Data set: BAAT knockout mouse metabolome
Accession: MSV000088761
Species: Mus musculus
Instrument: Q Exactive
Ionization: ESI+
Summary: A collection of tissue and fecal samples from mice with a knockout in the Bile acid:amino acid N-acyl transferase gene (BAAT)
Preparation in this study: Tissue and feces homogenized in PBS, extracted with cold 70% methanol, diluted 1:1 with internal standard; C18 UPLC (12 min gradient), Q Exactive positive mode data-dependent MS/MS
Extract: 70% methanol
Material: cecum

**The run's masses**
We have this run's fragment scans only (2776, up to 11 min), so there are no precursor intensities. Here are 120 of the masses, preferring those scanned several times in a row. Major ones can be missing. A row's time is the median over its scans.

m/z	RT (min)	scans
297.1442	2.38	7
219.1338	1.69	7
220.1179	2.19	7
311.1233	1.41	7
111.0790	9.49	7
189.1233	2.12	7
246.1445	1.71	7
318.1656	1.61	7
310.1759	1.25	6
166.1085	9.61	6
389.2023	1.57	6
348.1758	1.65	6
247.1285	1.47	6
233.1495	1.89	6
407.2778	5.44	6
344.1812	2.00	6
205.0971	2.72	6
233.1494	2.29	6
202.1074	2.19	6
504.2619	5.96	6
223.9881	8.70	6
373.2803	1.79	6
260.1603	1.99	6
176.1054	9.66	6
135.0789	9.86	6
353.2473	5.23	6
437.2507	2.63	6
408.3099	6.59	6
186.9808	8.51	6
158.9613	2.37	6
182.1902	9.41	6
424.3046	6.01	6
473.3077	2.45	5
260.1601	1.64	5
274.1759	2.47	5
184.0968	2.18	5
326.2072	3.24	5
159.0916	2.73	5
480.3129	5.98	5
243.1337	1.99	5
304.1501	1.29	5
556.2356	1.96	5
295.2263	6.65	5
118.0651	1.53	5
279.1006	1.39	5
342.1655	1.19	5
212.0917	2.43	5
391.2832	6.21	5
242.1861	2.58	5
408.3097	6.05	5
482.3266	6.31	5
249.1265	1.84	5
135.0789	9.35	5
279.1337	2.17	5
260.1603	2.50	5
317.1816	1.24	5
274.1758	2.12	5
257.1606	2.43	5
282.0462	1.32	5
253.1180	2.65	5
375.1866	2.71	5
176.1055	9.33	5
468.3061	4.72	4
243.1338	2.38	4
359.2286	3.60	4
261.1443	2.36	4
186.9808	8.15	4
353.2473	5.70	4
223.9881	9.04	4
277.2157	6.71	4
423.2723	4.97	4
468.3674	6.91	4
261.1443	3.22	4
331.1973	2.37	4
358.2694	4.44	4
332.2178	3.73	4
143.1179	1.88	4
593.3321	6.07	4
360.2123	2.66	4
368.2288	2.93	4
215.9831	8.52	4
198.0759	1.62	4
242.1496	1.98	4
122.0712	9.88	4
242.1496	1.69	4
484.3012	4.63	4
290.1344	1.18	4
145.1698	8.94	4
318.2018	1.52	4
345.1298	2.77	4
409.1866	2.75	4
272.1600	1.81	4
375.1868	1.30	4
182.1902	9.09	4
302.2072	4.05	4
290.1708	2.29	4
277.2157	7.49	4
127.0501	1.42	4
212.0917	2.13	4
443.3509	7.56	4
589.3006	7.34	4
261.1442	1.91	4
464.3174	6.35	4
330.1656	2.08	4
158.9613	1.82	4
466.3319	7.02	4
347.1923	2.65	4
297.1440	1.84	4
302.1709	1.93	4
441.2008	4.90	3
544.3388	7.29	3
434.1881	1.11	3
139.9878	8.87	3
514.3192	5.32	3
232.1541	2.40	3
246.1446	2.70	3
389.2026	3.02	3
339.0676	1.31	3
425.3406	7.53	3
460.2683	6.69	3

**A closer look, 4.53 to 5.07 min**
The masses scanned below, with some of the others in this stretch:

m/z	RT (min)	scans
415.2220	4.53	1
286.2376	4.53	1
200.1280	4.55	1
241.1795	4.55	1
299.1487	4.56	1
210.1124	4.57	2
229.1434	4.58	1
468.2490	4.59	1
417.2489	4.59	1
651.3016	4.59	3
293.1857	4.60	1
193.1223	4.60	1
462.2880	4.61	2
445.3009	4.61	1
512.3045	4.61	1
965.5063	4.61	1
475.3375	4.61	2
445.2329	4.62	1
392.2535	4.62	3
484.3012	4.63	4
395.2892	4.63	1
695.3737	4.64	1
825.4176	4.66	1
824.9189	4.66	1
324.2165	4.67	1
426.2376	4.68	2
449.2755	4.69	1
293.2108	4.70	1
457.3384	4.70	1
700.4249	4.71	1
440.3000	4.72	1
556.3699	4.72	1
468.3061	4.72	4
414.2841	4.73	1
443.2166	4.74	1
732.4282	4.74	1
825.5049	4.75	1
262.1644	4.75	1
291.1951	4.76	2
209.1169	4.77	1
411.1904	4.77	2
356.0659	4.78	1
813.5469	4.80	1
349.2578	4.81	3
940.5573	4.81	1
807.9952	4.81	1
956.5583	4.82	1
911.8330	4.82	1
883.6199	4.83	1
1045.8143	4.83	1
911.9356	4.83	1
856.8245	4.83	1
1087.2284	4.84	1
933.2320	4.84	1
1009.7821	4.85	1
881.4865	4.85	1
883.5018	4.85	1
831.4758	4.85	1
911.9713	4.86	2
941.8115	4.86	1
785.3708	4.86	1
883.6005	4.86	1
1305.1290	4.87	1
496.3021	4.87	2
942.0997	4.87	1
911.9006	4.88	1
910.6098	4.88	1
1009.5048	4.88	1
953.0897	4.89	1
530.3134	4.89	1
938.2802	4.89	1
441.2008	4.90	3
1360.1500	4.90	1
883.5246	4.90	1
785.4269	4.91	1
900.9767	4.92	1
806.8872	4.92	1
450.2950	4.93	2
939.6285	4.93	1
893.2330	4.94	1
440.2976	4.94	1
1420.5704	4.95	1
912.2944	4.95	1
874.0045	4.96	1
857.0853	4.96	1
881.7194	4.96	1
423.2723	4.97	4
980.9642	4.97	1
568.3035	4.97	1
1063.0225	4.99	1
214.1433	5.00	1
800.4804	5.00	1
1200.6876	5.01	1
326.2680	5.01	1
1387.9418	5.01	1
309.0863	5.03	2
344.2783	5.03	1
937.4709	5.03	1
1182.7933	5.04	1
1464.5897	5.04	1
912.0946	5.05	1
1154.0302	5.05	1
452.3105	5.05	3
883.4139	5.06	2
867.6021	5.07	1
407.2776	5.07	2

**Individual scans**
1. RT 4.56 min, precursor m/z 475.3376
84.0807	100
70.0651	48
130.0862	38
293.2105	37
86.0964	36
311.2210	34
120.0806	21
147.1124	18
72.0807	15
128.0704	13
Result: Best ion formula, uncertain: C24H47N2O7+. (p = 0.69).
Assigned peaks:
- m/z 311.2210 C18H31O4+
- m/z 147.1124 C6H15N2O2+
- m/z 130.0862 C6H12NO2+
- m/z 128.0704 C6H10NO2+
- m/z 120.0806 C8H10N+
- m/z 86.0964 C5H12N+
- m/z 84.0807 C5H10N+
- m/z 72.0807 C4H10N+
- m/z 70.0651 C4H8N+

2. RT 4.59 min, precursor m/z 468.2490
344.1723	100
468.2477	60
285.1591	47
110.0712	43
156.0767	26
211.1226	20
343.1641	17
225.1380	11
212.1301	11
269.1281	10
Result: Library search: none. Ranked ion formulas (unconfirmed): C26H34N3O5+ 0.61. The first would be C26H33N3O5 as [M+H]+. Under C26H34N3O5+: fragments: 343.1641 C19H23N2O4+, 285.1591 C17H21N2O2+, 269.1281 C16H17N2O2+, 225.1380 C15H17N2+, 211.1226 C14H15N2+, 156.0767 C6H10N3O2+, 110.0712 C5H8N3+.

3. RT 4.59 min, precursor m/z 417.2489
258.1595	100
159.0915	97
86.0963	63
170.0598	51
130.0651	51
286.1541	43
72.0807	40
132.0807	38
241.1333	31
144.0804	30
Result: [M+H]+ of C22H32N4O4; a weak lead is CCC(C)C(NC(=O)C(NC(=O)C(N)Cc1c[nH]c2ccccc12)C(C)C)C(=O)O or something close to it. (p = 0.52).
Structure candidates for C22H32N4O4 [M+H]+, most likely first:
- CCC(C)C(NC(=O)C(NC(=O)C(N)Cc1c[nH]c2ccccc12)C(C)C)C(=O)O: 37%
- CC(C)CC(NC(=O)C(NC(=O)C(N)Cc1c[nH]c2ccccc12)C(C)C)C(=O)O: 17%
- none of these: 46%
Assigned peaks:
- m/z 286.1541 C16H20N3O2+
- m/z 258.1595 C15H20N3O+
- m/z 241.1333 C15H17N2O+
- m/z 170.0598 C11H8NO+
- m/z 159.0915 C10H11N2+
- m/z 144.0804 C10H10N+
- m/z 132.0807 C9H10N+
- m/z 130.0651 C9H8N+
- m/z 86.0963 C5H12N+
- m/z 72.0807 C4H10N+

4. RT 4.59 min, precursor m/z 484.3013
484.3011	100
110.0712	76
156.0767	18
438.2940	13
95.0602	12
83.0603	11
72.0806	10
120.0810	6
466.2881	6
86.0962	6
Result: C24H42N3O7+; most likely C24H41N3O7 as [M+H]+. No structure assigned. (p = 0.77). Likely class: Carboxylic acids and derivatives. This scan alone may not settle the call.
Assigned peaks:
- m/z 484.3011 precursor
- m/z 438.2940 C23H40N3O5+ (loss of CH2O2)
- m/z 156.0767 C6H10N3O2+
- m/z 120.0810 C8H10N+
- m/z 110.0712 C5H8N3+
- m/z 95.0602 C5H7N2+
- m/z 86.0962 C5H12N+
- m/z 83.0603 C4H7N2+
- m/z 72.0806 C4H10N+

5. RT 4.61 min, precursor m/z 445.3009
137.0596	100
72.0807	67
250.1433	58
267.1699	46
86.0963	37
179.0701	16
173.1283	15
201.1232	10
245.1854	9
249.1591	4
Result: C21H41N4O6+; most likely C21H40N4O6 as [M+H]+. No structure assigned. This scan alone may not settle the call. (p = 0.90).
Assigned peaks:
- m/z 267.1699 C14H23N2O3+
- m/z 245.1854 C12H25N2O3+
- m/z 201.1232 C9H17N2O3+
- m/z 179.0701 C10H11O3+
- m/z 173.1283 C8H17N2O2+
- m/z 137.0596 C8H9O2+
- m/z 86.0963 C5H12N+
- m/z 72.0807 C4H10N+

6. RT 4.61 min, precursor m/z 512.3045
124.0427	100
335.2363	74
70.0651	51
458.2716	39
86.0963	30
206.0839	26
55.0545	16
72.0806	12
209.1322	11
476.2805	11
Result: Best ion formula, uncertain: C27H46NO6S+. (p = 0.71). Likely class: Steroids and steroid derivatives.
Structure candidates for C27H45NO6S [M+H]+, most likely first:
- CC(CCC(=O)NCCS(C)(=O)=O)C1CCC2C3C(=O)CC4CC(O)CCC4(C)C3CC(O)C12C (in silico): 21%
- none of these: 79%
Assigned peaks:
- m/z 476.2805 C27H42NO4S+ (loss of 2 H2O)
- m/z 458.2716 C27H40NO3S+ (loss of 3 H2O)
- m/z 335.2363 C24H31O+
- m/z 209.1322 C16H17+
- m/z 206.0839 C8H16NO3S+
- m/z 124.0427 C3H10NO2S+
- m/z 86.0963 C5H12N+
- m/z 72.0806 C4H10N+
- m/z 70.0651 C4H8N+
- m/z 55.0545 C4H7+

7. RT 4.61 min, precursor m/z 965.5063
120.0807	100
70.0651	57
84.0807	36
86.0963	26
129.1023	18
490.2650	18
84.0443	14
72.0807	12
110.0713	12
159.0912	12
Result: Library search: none. No confident formula. Small ions: 159.0912 C10H11N2+, 129.1023 C6H13N2O+, 120.0807 C8H10N+, 110.0713 C5H8N3+, 86.0963 C5H12N+, 84.0807 C5H10N+, 84.0443 C4H6NO+, 72.0807 C4H10N+, 70.0651 C4H8N+. Often a marker: 120.0807 (phenylalanine immonium), 86.0963 (leucine or isoleucine immonium), 84.0807 (lysine or pipecolate immonium); isomers are possible.

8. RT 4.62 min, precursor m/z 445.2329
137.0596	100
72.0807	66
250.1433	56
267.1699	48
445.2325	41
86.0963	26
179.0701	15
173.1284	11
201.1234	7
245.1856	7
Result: [M+H]+ of C24H32N2O6; best candidate, uncertain: JBIR-94, COc1cc(CCC(=O)NCCCCNC(=O)CCc2ccc(O)c(OC)c2)ccc1O. (p = 0.67). Likely class: Phenols.
Structure candidates for C24H32N2O6 [M+H]+, most likely first:
- JBIR-94, COc1cc(CCC(=O)NCCCCNC(=O)CCc2ccc(O)c(OC)c2)ccc1O: 67%
- none of these: 33%
Assigned peaks:
- m/z 445.2325 precursor
- m/z 267.1699 C14H23N2O3+
- m/z 250.1433 C14H20NO3+
- m/z 245.1856 C12H25N2O3+
- m/z 201.1234 C9H17N2O3+
- m/z 179.0701 C10H11O3+
- m/z 173.1284 C8H17N2O2+
- m/z 137.0596 C8H9O2+
- m/z 86.0963 C5H12N+
- m/z 72.0807 C4H10N+

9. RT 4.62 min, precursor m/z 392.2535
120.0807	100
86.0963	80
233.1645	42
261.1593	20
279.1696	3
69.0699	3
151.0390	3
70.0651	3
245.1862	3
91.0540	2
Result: [M+H]+ of C21H33N3O4; a weak lead is Phe-Leu-Ile, CCC(C)C(NC(=O)C(CC(C)C)NC(=O)C(N)Cc1ccccc1)C(=O)O or something close to it. (p = 0.52).
Assigned peaks:
- m/z 261.1593 C15H21N2O2+
- m/z 233.1645 C14H21N2O+
- m/z 120.0807 C8H10N+
- m/z 86.0963 C5H12N+

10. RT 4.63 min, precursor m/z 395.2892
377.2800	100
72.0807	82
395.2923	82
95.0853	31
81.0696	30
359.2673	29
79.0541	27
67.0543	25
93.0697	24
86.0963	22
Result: C22H39N2O4+; most likely C22H38N2O4 as [M+H]+. No structure assigned. This scan alone may not settle the call. (p = 0.85).
Assigned peaks:
- m/z 395.2923 precursor
- m/z 377.2800 C22H37N2O3+ (loss of H2O)
- m/z 359.2673 C22H35N2O2+ (loss of 2 H2O)
- m/z 95.0853 C7H11+
- m/z 93.0697 C7H9+
- m/z 86.0963 C5H12N+
- m/z 81.0696 C6H9+
- m/z 79.0541 C6H7+
- m/z 72.0807 C4H10N+
- m/z 67.0543 C5H7+

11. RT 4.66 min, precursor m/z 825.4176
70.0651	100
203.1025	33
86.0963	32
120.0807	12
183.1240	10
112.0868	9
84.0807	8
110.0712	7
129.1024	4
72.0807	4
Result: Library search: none. No confident formula. Small ions: 120.0807 C8H10N+, 112.0868 C5H10N3+, 110.0712 C5H8N3+, 86.0963 C5H12N+, 84.0807 C5H10N+, 70.0651 C4H8N+. Often a marker: 86.0963 (leucine or isoleucine immonium), 70.0651 (proline immonium); isomers are possible.

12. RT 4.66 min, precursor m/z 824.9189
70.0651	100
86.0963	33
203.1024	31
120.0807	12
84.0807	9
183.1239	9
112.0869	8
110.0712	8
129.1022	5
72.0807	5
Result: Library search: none. No confident formula. Small ions: 129.1022 C6H13N2O+, 120.0807 C8H10N+, 112.0869 C5H10N3+, 110.0712 C5H8N3+, 86.0963 C5H12N+, 84.0807 C5H10N+, 70.0651 C4H8N+. Often a marker: 86.0963 (leucine or isoleucine immonium), 70.0651 (proline immonium); isomers are possible.

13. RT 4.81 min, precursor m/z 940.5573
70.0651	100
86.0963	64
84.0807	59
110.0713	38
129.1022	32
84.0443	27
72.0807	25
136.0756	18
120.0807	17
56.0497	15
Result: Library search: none. No confident formula. Small ions: 136.0756 C8H10NO+, 129.1022 C6H13N2O+, 120.0807 C8H10N+, 110.0713 C5H8N3+, 86.0963 C5H12N+, 84.0807 C5H10N+, 84.0443 C4H6NO+, 72.0807 C4H10N+, 70.0651 C4H8N+, 56.0497 C3H6N+. Often a marker: 136.0756 (tyrosine immonium), 120.0807 (phenylalanine immonium), 110.0713 (histidine immonium); isomers are possible.

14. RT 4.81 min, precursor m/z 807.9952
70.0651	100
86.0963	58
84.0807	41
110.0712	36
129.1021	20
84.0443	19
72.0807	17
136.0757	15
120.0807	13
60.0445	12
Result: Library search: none. No confident formula. Small ions: 136.0757 C8H10NO+, 129.1021 C6H13N2O+, 120.0807 C8H10N+, 110.0712 C5H8N3+, 86.0963 C5H12N+, 84.0807 C5H10N+, 84.0443 C4H6NO+, 72.0807 C4H10N+, 70.0651 C4H8N+, 60.0445 C2H6NO+. Often a marker: 136.0757 (tyrosine immonium), 110.0712 (histidine immonium), 86.0963 (leucine or isoleucine immonium); isomers are possible.

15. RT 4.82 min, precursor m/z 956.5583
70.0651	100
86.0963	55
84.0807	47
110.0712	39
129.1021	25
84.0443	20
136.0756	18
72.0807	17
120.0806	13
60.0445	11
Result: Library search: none. No confident formula. Small ions: 136.0756 C8H10NO+, 129.1021 C6H13N2O+, 120.0806 C8H10N+, 110.0712 C5H8N3+, 86.0963 C5H12N+, 84.0807 C5H10N+, 84.0443 C4H6NO+, 72.0807 C4H10N+, 70.0651 C4H8N+, 60.0445 C2H6NO+. Often a marker: 136.0756 (tyrosine immonium), 110.0712 (histidine immonium), 86.0963 (leucine or isoleucine immonium); isomers are possible.

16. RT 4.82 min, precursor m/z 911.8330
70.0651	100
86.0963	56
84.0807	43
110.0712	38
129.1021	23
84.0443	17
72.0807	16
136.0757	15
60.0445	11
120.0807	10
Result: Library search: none. No confident formula. Small ions: 136.0757 C8H10NO+, 129.1021 C6H13N2O+, 120.0807 C8H10N+, 110.0712 C5H8N3+, 86.0963 C5H12N+, 84.0807 C5H10N+, 84.0443 C4H6NO+, 72.0807 C4H10N+, 70.0651 C4H8N+, 60.0445 C2H6NO+. Often a marker: 136.0757 (tyrosine immonium), 110.0712 (histidine immonium), 86.0963 (leucine or isoleucine immonium); isomers are possible.

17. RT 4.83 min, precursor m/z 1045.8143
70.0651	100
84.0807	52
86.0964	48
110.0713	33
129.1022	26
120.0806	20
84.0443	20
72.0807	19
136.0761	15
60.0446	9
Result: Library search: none. No confident formula. Small ions: 136.0761 C8H10NO+, 129.1022 C6H13N2O+, 120.0806 C8H10N+, 110.0713 C5H8N3+, 86.0964 C5H12N+, 84.0807 C5H10N+, 84.0443 C4H6NO+, 72.0807 C4H10N+, 70.0651 C4H8N+, 60.0446 C2H6NO+. Often a marker: 136.0761 (tyrosine immonium), 120.0806 (phenylalanine immonium), 110.0713 (histidine immonium); isomers are possible.

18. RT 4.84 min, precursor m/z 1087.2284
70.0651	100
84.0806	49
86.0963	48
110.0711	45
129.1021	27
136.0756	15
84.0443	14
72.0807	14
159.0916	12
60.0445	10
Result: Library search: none. No confident formula. Small ions: 159.0916 C10H11N2+, 136.0756 C8H10NO+, 129.1021 C6H13N2O+, 110.0711 C5H8N3+, 86.0963 C5H12N+, 84.0806 C5H10N+, 84.0443 C4H6NO+, 72.0807 C4H10N+, 70.0651 C4H8N+, 60.0445 C2H6NO+. Often a marker: 136.0756 (tyrosine immonium), 110.0711 (histidine immonium), 86.0963 (leucine or isoleucine immonium); isomers are possible.

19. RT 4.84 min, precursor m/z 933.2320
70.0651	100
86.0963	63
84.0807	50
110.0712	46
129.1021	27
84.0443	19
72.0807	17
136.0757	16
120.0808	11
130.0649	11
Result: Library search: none. No confident formula. Small ions: 136.0757 C8H10NO+, 130.0649 C9H8N+, 129.1021 C6H13N2O+, 120.0808 C8H10N+, 110.0712 C5H8N3+, 86.0963 C5H12N+, 84.0807 C5H10N+, 84.0443 C4H6NO+, 72.0807 C4H10N+, 70.0651 C4H8N+. Often a marker: 136.0757 (tyrosine immonium), 110.0712 (histidine immonium), 86.0963 (leucine or isoleucine immonium); isomers are possible.

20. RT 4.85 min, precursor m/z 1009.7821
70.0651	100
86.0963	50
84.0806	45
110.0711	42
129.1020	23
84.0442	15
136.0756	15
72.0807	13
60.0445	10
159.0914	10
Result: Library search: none. No confident formula. Small ions: 159.0914 C10H11N2+, 136.0756 C8H10NO+, 129.1020 C6H13N2O+, 110.0711 C5H8N3+, 86.0963 C5H12N+, 84.0806 C5H10N+, 84.0442 C4H6NO+, 72.0807 C4H10N+, 70.0651 C4H8N+, 60.0445 C2H6NO+. Often a marker: 110.0711 (histidine immonium), 86.0963 (leucine or isoleucine immonium), 84.0806 (lysine or pipecolate immonium); isomers are possible.

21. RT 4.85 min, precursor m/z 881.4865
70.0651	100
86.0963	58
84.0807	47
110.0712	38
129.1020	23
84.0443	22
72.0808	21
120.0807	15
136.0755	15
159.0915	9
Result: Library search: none. No confident formula. Small ions: 159.0915 C10H11N2+, 136.0755 C8H10NO+, 129.1020 C6H13N2O+, 120.0807 C8H10N+, 110.0712 C5H8N3+, 86.0963 C5H12N+, 84.0807 C5H10N+, 84.0443 C4H6NO+, 72.0808 C4H10N+, 70.0651 C4H8N+. Often a marker: 110.0712 (histidine immonium), 86.0963 (leucine or isoleucine immonium), 84.0807 (lysine or pipecolate immonium); isomers are possible.

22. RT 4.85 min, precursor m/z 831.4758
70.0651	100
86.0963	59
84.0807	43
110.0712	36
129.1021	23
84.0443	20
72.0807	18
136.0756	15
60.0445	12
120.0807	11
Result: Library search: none. No confident formula. Small ions: 136.0756 C8H10NO+, 129.1021 C6H13N2O+, 120.0807 C8H10N+, 110.0712 C5H8N3+, 86.0963 C5H12N+, 84.0807 C5H10N+, 84.0443 C4H6NO+, 72.0807 C4H10N+, 70.0651 C4H8N+, 60.0445 C2H6NO+. Often a marker: 136.0756 (tyrosine immonium), 110.0712 (histidine immonium), 86.0963 (leucine or isoleucine immonium); isomers are possible.

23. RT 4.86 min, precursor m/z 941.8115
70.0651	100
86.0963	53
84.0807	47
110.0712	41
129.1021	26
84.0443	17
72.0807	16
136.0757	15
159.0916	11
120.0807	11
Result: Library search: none. No confident formula. Small ions: 159.0916 C10H11N2+, 136.0757 C8H10NO+, 129.1021 C6H13N2O+, 120.0807 C8H10N+, 110.0712 C5H8N3+, 86.0963 C5H12N+, 84.0807 C5H10N+, 84.0443 C4H6NO+, 72.0807 C4H10N+, 70.0651 C4H8N+. Often a marker: 136.0757 (tyrosine immonium), 110.0712 (histidine immonium), 86.0963 (leucine or isoleucine immonium); isomers are possible.

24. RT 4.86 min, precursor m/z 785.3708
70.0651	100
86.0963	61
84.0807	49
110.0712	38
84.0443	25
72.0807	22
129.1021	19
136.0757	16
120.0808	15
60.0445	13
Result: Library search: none. No confident formula. Small ions: 136.0757 C8H10NO+, 129.1021 C6H13N2O+, 120.0808 C8H10N+, 110.0712 C5H8N3+, 86.0963 C5H12N+, 84.0807 C5H10N+, 84.0443 C4H6NO+, 72.0807 C4H10N+, 70.0651 C4H8N+, 60.0445 C2H6NO+. Often a marker: 136.0757 (tyrosine immonium), 120.0808 (phenylalanine immonium), 110.0712 (histidine immonium); isomers are possible.

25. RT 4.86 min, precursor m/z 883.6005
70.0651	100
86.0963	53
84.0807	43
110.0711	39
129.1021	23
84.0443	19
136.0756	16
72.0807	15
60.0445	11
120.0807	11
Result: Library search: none. No confident formula. Small ions: 136.0756 C8H10NO+, 129.1021 C6H13N2O+, 120.0807 C8H10N+, 110.0711 C5H8N3+, 86.0963 C5H12N+, 84.0807 C5H10N+, 84.0443 C4H6NO+, 72.0807 C4H10N+, 70.0651 C4H8N+, 60.0445 C2H6NO+. Often a marker: 136.0756 (tyrosine immonium), 110.0711 (histidine immonium), 86.0963 (leucine or isoleucine immonium); isomers are possible.

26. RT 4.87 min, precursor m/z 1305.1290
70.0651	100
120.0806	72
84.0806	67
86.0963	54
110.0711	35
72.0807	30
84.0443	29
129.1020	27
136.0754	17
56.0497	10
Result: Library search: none. No confident formula. Small ions: 136.0754 C8H10NO+, 129.1020 C6H13N2O+, 120.0806 C8H10N+, 110.0711 C5H8N3+, 86.0963 C5H12N+, 84.0806 C5H10N+, 84.0443 C4H6NO+, 72.0807 C4H10N+, 70.0651 C4H8N+, 56.0497 C3H6N+. Often a marker: 136.0754 (tyrosine immonium), 120.0806 (phenylalanine immonium), 110.0711 (histidine immonium); isomers are possible.

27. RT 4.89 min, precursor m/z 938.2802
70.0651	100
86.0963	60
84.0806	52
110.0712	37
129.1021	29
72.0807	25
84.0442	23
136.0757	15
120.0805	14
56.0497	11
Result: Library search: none. No confident formula. Small ions: 136.0757 C8H10NO+, 129.1021 C6H13N2O+, 120.0805 C8H10N+, 110.0712 C5H8N3+, 86.0963 C5H12N+, 84.0806 C5H10N+, 84.0442 C4H6NO+, 72.0807 C4H10N+, 70.0651 C4H8N+, 56.0497 C3H6N+. Often a marker: 110.0712 (histidine immonium), 86.0963 (leucine or isoleucine immonium), 84.0806 (lysine or pipecolate immonium); isomers are possible.

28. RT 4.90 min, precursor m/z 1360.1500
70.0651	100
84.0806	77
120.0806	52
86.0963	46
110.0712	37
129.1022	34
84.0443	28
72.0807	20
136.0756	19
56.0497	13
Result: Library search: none. No confident formula. Small ions: 136.0756 C8H10NO+, 129.1022 C6H13N2O+, 120.0806 C8H10N+, 110.0712 C5H8N3+, 86.0963 C5H12N+, 84.0806 C5H10N+, 84.0443 C4H6NO+, 72.0807 C4H10N+, 70.0651 C4H8N+, 56.0497 C3H6N+. Often a marker: 136.0756 (tyrosine immonium), 120.0806 (phenylalanine immonium), 110.0712 (histidine immonium); isomers are possible.

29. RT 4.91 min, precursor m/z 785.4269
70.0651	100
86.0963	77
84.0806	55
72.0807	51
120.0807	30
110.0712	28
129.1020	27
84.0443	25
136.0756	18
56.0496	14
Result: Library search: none. No confident formula. Small ions: 136.0756 C8H10NO+, 129.1020 C6H13N2O+, 120.0807 C8H10N+, 110.0712 C5H8N3+, 86.0963 C5H12N+, 84.0806 C5H10N+, 84.0443 C4H6NO+, 72.0807 C4H10N+, 70.0651 C4H8N+, 56.0496 C3H6N+. Often a marker: 136.0756 (tyrosine immonium), 120.0807 (phenylalanine immonium), 110.0712 (histidine immonium); isomers are possible.

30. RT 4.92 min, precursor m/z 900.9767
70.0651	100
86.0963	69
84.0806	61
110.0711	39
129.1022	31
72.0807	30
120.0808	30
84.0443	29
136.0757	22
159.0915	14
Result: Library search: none. No confident formula. Small ions: 159.0915 C10H11N2+, 136.0757 C8H10NO+, 129.1022 C6H13N2O+, 120.0808 C8H10N+, 110.0711 C5H8N3+, 86.0963 C5H12N+, 84.0806 C5H10N+, 84.0443 C4H6NO+, 72.0807 C4H10N+, 70.0651 C4H8N+. Often a marker: 136.0757 (tyrosine immonium), 120.0808 (phenylalanine immonium), 110.0711 (histidine immonium); isomers are possible.

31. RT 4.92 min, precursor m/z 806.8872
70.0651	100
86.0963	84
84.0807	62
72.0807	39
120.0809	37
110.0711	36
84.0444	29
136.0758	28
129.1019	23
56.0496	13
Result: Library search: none. No confident formula. Small ions: 136.0758 C8H10NO+, 129.1019 C6H13N2O+, 120.0809 C8H10N+, 110.0711 C5H8N3+, 86.0963 C5H12N+, 84.0807 C5H10N+, 84.0444 C4H6NO+, 72.0807 C4H10N+, 70.0651 C4H8N+, 56.0496 C3H6N+. Often a marker: 136.0758 (tyrosine immonium), 120.0809 (phenylalanine immonium), 110.0711 (histidine immonium); isomers are possible.

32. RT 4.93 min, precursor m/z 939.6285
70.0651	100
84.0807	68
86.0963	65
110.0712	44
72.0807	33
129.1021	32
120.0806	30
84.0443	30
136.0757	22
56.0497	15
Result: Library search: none. No confident formula. Small ions: 136.0757 C8H10NO+, 129.1021 C6H13N2O+, 120.0806 C8H10N+, 110.0712 C5H8N3+, 86.0963 C5H12N+, 84.0807 C5H10N+, 84.0443 C4H6NO+, 72.0807 C4H10N+, 70.0651 C4H8N+, 56.0497 C3H6N+. Often a marker: 136.0757 (tyrosine immonium), 120.0806 (phenylalanine immonium), 110.0712 (histidine immonium); isomers are possible.

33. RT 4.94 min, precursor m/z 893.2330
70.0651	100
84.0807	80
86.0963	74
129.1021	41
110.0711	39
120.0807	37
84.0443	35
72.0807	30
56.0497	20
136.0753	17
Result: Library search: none. No confident formula. Small ions: 129.1021 C6H13N2O+, 120.0807 C8H10N+, 110.0711 C5H8N3+, 86.0963 C5H12N+, 84.0807 C5H10N+, 84.0443 C4H6NO+, 72.0807 C4H10N+, 70.0651 C4H8N+, 56.0497 C3H6N+. Often a marker: 120.0807 (phenylalanine immonium), 110.0711 (histidine immonium), 86.0963 (leucine or isoleucine immonium); isomers are possible.

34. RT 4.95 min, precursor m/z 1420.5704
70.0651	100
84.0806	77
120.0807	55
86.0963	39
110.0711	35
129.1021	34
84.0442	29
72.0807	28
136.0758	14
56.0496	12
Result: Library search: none. No confident formula. Small ions: 136.0758 C8H10NO+, 129.1021 C6H13N2O+, 120.0807 C8H10N+, 110.0711 C5H8N3+, 86.0963 C5H12N+, 84.0806 C5H10N+, 84.0442 C4H6NO+, 72.0807 C4H10N+, 70.0651 C4H8N+, 56.0496 C3H6N+. Often a marker: 120.0807 (phenylalanine immonium), 110.0711 (histidine immonium), 86.0963 (leucine or isoleucine immonium); isomers are possible.

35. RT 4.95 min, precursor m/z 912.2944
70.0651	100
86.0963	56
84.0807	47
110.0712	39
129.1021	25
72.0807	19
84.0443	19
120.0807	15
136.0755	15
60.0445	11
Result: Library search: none. No confident formula. Small ions: 136.0755 C8H10NO+, 129.1021 C6H13N2O+, 120.0807 C8H10N+, 110.0712 C5H8N3+, 86.0963 C5H12N+, 84.0807 C5H10N+, 84.0443 C4H6NO+, 72.0807 C4H10N+, 70.0651 C4H8N+, 60.0445 C2H6NO+. Often a marker: 110.0712 (histidine immonium), 86.0963 (leucine or isoleucine immonium), 84.0807 (lysine or pipecolate immonium); isomers are possible.

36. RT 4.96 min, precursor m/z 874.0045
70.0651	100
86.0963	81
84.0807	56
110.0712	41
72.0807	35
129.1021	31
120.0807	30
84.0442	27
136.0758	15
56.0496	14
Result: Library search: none. No confident formula. Small ions: 136.0758 C8H10NO+, 129.1021 C6H13N2O+, 120.0807 C8H10N+, 110.0712 C5H8N3+, 86.0963 C5H12N+, 84.0807 C5H10N+, 84.0442 C4H6NO+, 72.0807 C4H10N+, 70.0651 C4H8N+, 56.0496 C3H6N+. Often a marker: 136.0758 (tyrosine immonium), 120.0807 (phenylalanine immonium), 110.0712 (histidine immonium); isomers are possible.

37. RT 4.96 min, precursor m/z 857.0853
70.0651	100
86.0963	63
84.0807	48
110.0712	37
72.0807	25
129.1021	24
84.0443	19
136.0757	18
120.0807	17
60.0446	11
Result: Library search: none. No confident formula. Small ions: 136.0757 C8H10NO+, 129.1021 C6H13N2O+, 120.0807 C8H10N+, 110.0712 C5H8N3+, 86.0963 C5H12N+, 84.0807 C5H10N+, 84.0443 C4H6NO+, 72.0807 C4H10N+, 70.0651 C4H8N+, 60.0446 C2H6NO+. Often a marker: 136.0757 (tyrosine immonium), 120.0807 (phenylalanine immonium), 110.0712 (histidine immonium); isomers are possible.

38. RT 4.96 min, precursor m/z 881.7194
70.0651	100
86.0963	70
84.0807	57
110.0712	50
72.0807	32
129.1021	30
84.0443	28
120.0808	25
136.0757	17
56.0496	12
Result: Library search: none. No confident formula. Small ions: 136.0757 C8H10NO+, 129.1021 C6H13N2O+, 120.0808 C8H10N+, 110.0712 C5H8N3+, 86.0963 C5H12N+, 84.0807 C5H10N+, 84.0443 C4H6NO+, 72.0807 C4H10N+, 70.0651 C4H8N+, 56.0496 C3H6N+. Often a marker: 136.0757 (tyrosine immonium), 120.0808 (phenylalanine immonium), 110.0712 (histidine immonium); isomers are possible.

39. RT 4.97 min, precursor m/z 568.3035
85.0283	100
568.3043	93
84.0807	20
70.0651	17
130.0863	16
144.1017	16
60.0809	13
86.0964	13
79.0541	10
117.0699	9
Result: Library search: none. Ranked ion formulas (unconfirmed): C28H46N3O7S+ 0.34; C36H42NO5+ 0.12. Small ions: 144.1017 C7H14NO2+, 130.0863 C6H12NO2+, 117.0699 C9H9+, 86.0964 C5H12N+, 85.0283 C4H5O2+, 84.0807 C5H10N+, 79.0541 C6H7+, 70.0651 C4H8N+, 60.0809 C3H10N+. Often a marker: 85.0283 (the acylcarnitine marker), 84.0807 (lysine or pipecolate immonium), 70.0651 (proline immonium); isomers are possible.

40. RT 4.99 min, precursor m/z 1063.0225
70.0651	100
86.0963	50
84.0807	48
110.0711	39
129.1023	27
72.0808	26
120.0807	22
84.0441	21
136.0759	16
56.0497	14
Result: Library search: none. No confident formula. Small ions: 136.0759 C8H10NO+, 129.1023 C6H13N2O+, 120.0807 C8H10N+, 110.0711 C5H8N3+, 86.0963 C5H12N+, 84.0807 C5H10N+, 84.0441 C4H6NO+, 72.0808 C4H10N+, 70.0651 C4H8N+, 56.0497 C3H6N+. Often a marker: 136.0759 (tyrosine immonium), 120.0807 (phenylalanine immonium), 110.0711 (histidine immonium); isomers are possible.

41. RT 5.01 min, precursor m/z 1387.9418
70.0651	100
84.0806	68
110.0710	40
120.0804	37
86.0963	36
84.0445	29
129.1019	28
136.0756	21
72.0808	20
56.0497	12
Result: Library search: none. No confident formula. Small ions: 136.0756 C8H10NO+, 129.1019 C6H13N2O+, 120.0804 C8H10N+, 110.0710 C5H8N3+, 86.0963 C5H12N+, 84.0806 C5H10N+, 84.0445 C4H6NO+, 72.0808 C4H10N+, 70.0651 C4H8N+, 56.0497 C3H6N+. Often a marker: 136.0756 (tyrosine immonium), 120.0804 (phenylalanine immonium), 110.0710 (histidine immonium); isomers are possible.

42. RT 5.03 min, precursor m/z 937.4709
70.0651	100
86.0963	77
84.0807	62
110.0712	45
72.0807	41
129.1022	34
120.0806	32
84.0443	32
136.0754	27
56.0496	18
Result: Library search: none. No confident formula. Small ions: 136.0754 C8H10NO+, 129.1022 C6H13N2O+, 120.0806 C8H10N+, 110.0712 C5H8N3+, 86.0963 C5H12N+, 84.0807 C5H10N+, 84.0443 C4H6NO+, 72.0807 C4H10N+, 70.0651 C4H8N+, 56.0496 C3H6N+. Often a marker: 136.0754 (tyrosine immonium), 120.0806 (phenylalanine immonium), 110.0712 (histidine immonium); isomers are possible.

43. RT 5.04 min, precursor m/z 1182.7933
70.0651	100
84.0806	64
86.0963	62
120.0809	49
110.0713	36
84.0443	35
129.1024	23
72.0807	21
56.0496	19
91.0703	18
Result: Best ion formula, uncertain: C55H104N15O13+. (p = 0.55).
Assigned peaks:
- m/z 129.1024 C6H13N2O+
- m/z 120.0809 C8H10N+
- m/z 110.0713 C5H8N3+
- m/z 86.0963 C5H12N+
- m/z 84.0806 C5H10N+
- m/z 84.0443 C4H6NO+
- m/z 72.0807 C4H10N+
- m/z 70.0651 C4H8N+
- m/z 56.0496 C3H6N+

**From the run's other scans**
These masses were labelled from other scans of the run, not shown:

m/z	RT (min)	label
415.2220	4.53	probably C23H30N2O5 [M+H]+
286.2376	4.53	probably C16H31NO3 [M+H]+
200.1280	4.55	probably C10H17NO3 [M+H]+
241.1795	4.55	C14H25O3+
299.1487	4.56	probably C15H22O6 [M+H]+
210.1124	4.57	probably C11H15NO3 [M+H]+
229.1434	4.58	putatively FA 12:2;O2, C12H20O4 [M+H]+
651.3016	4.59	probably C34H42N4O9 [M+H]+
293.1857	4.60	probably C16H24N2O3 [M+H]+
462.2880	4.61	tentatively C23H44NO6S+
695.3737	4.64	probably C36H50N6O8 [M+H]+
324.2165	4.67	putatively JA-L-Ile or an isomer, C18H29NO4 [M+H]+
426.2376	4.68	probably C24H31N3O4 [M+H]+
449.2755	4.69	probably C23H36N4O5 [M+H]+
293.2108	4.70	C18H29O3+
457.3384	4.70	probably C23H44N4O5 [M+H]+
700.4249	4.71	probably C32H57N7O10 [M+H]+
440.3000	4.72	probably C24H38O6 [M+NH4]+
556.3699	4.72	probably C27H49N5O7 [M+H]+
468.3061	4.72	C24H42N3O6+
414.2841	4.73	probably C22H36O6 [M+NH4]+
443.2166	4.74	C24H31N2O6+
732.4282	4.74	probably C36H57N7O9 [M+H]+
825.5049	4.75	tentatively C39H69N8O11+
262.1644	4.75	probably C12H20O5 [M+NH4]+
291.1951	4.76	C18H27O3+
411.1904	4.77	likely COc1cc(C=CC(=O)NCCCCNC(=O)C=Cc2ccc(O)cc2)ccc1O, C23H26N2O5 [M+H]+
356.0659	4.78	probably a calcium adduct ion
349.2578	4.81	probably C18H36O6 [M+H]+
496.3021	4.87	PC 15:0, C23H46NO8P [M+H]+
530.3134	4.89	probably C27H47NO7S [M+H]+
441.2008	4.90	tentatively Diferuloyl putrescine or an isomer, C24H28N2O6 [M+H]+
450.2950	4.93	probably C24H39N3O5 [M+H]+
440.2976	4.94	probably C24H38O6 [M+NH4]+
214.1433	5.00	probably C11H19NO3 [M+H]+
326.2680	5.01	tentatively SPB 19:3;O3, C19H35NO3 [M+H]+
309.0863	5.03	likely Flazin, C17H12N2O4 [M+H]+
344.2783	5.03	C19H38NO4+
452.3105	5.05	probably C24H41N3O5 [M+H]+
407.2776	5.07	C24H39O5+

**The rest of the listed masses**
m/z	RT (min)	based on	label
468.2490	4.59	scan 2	unknown
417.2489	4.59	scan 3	tentatively CCC(C)C(NC(=O)C(NC(=O)C(N)Cc1c[nH]c2ccccc12)C(C)C)C(=O)O or an isomer, C22H32N4O4 [M+H]+
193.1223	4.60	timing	probably [M+H-2H2O]+ of the molecule that gives 229.1434 (putatively FA 12:2;O2)
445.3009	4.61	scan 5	probably C21H40N4O6 [M+H]+
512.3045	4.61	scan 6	tentatively C27H46NO6S+
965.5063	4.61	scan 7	unknown
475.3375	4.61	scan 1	tentatively C24H47N2O7+
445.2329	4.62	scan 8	tentatively JBIR-94, C24H32N2O6 [M+H]+
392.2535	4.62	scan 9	tentatively Phe-Leu-Ile or an isomer, C21H33N3O4 [M+H]+
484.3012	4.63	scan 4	probably C24H41N3O7 [M+H]+
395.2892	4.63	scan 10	probably C22H38N2O4 [M+H]+
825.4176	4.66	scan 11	unknown
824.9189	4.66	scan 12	unknown
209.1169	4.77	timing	probably [M+H-2H2O]+ of the molecule that gives 262.1644 (C12H20O5)
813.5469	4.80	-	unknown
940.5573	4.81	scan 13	unknown
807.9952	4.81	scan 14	unknown
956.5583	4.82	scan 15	unknown
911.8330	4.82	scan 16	unknown
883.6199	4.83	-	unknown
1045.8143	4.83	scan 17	unknown
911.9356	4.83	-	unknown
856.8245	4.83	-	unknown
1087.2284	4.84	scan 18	unknown
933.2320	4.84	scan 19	unknown
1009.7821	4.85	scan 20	unknown
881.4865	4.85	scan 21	unknown
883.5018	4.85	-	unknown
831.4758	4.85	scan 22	unknown
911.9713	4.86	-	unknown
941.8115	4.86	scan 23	unknown
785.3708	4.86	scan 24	unknown
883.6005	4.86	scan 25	unknown
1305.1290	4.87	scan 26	unknown
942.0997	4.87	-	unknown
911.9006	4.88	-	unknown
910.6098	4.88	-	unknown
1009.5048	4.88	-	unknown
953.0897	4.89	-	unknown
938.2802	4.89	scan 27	unknown
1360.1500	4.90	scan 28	unknown
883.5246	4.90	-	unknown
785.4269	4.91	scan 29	unknown
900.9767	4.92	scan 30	unknown
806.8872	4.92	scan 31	unknown
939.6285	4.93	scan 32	unknown
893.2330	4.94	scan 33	unknown
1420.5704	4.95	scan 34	unknown
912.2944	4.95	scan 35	unknown
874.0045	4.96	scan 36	unknown
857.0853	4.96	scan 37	unknown
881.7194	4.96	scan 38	unknown
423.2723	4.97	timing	probably [M+H]+ of the molecule that gives 440.2976 (C24H38O6)
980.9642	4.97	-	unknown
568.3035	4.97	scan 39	unknown
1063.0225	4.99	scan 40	unknown
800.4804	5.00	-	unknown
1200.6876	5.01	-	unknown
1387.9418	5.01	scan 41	unknown
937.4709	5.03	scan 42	unknown
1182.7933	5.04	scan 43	tentatively C55H104N15O13+
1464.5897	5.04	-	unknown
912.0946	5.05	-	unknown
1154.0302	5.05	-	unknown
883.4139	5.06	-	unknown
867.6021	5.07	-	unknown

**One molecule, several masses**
- At 4.58 min, 2 masses probably come from one molecule, putatively FA 12:2;O2 (C12H20O4): 229.1434 [M+H]+ and 193.1223 [M+H-2H2O]+.
- At 4.75 min, 2 masses probably come from one molecule, C12H20O5: 262.1644 [M+NH4]+ and 209.1169 [M+H-2H2O]+.
- At 4.94 min, 2 masses probably come from one molecule, C24H38O6: 440.2976 [M+NH4]+ and 423.2723 [M+H]+.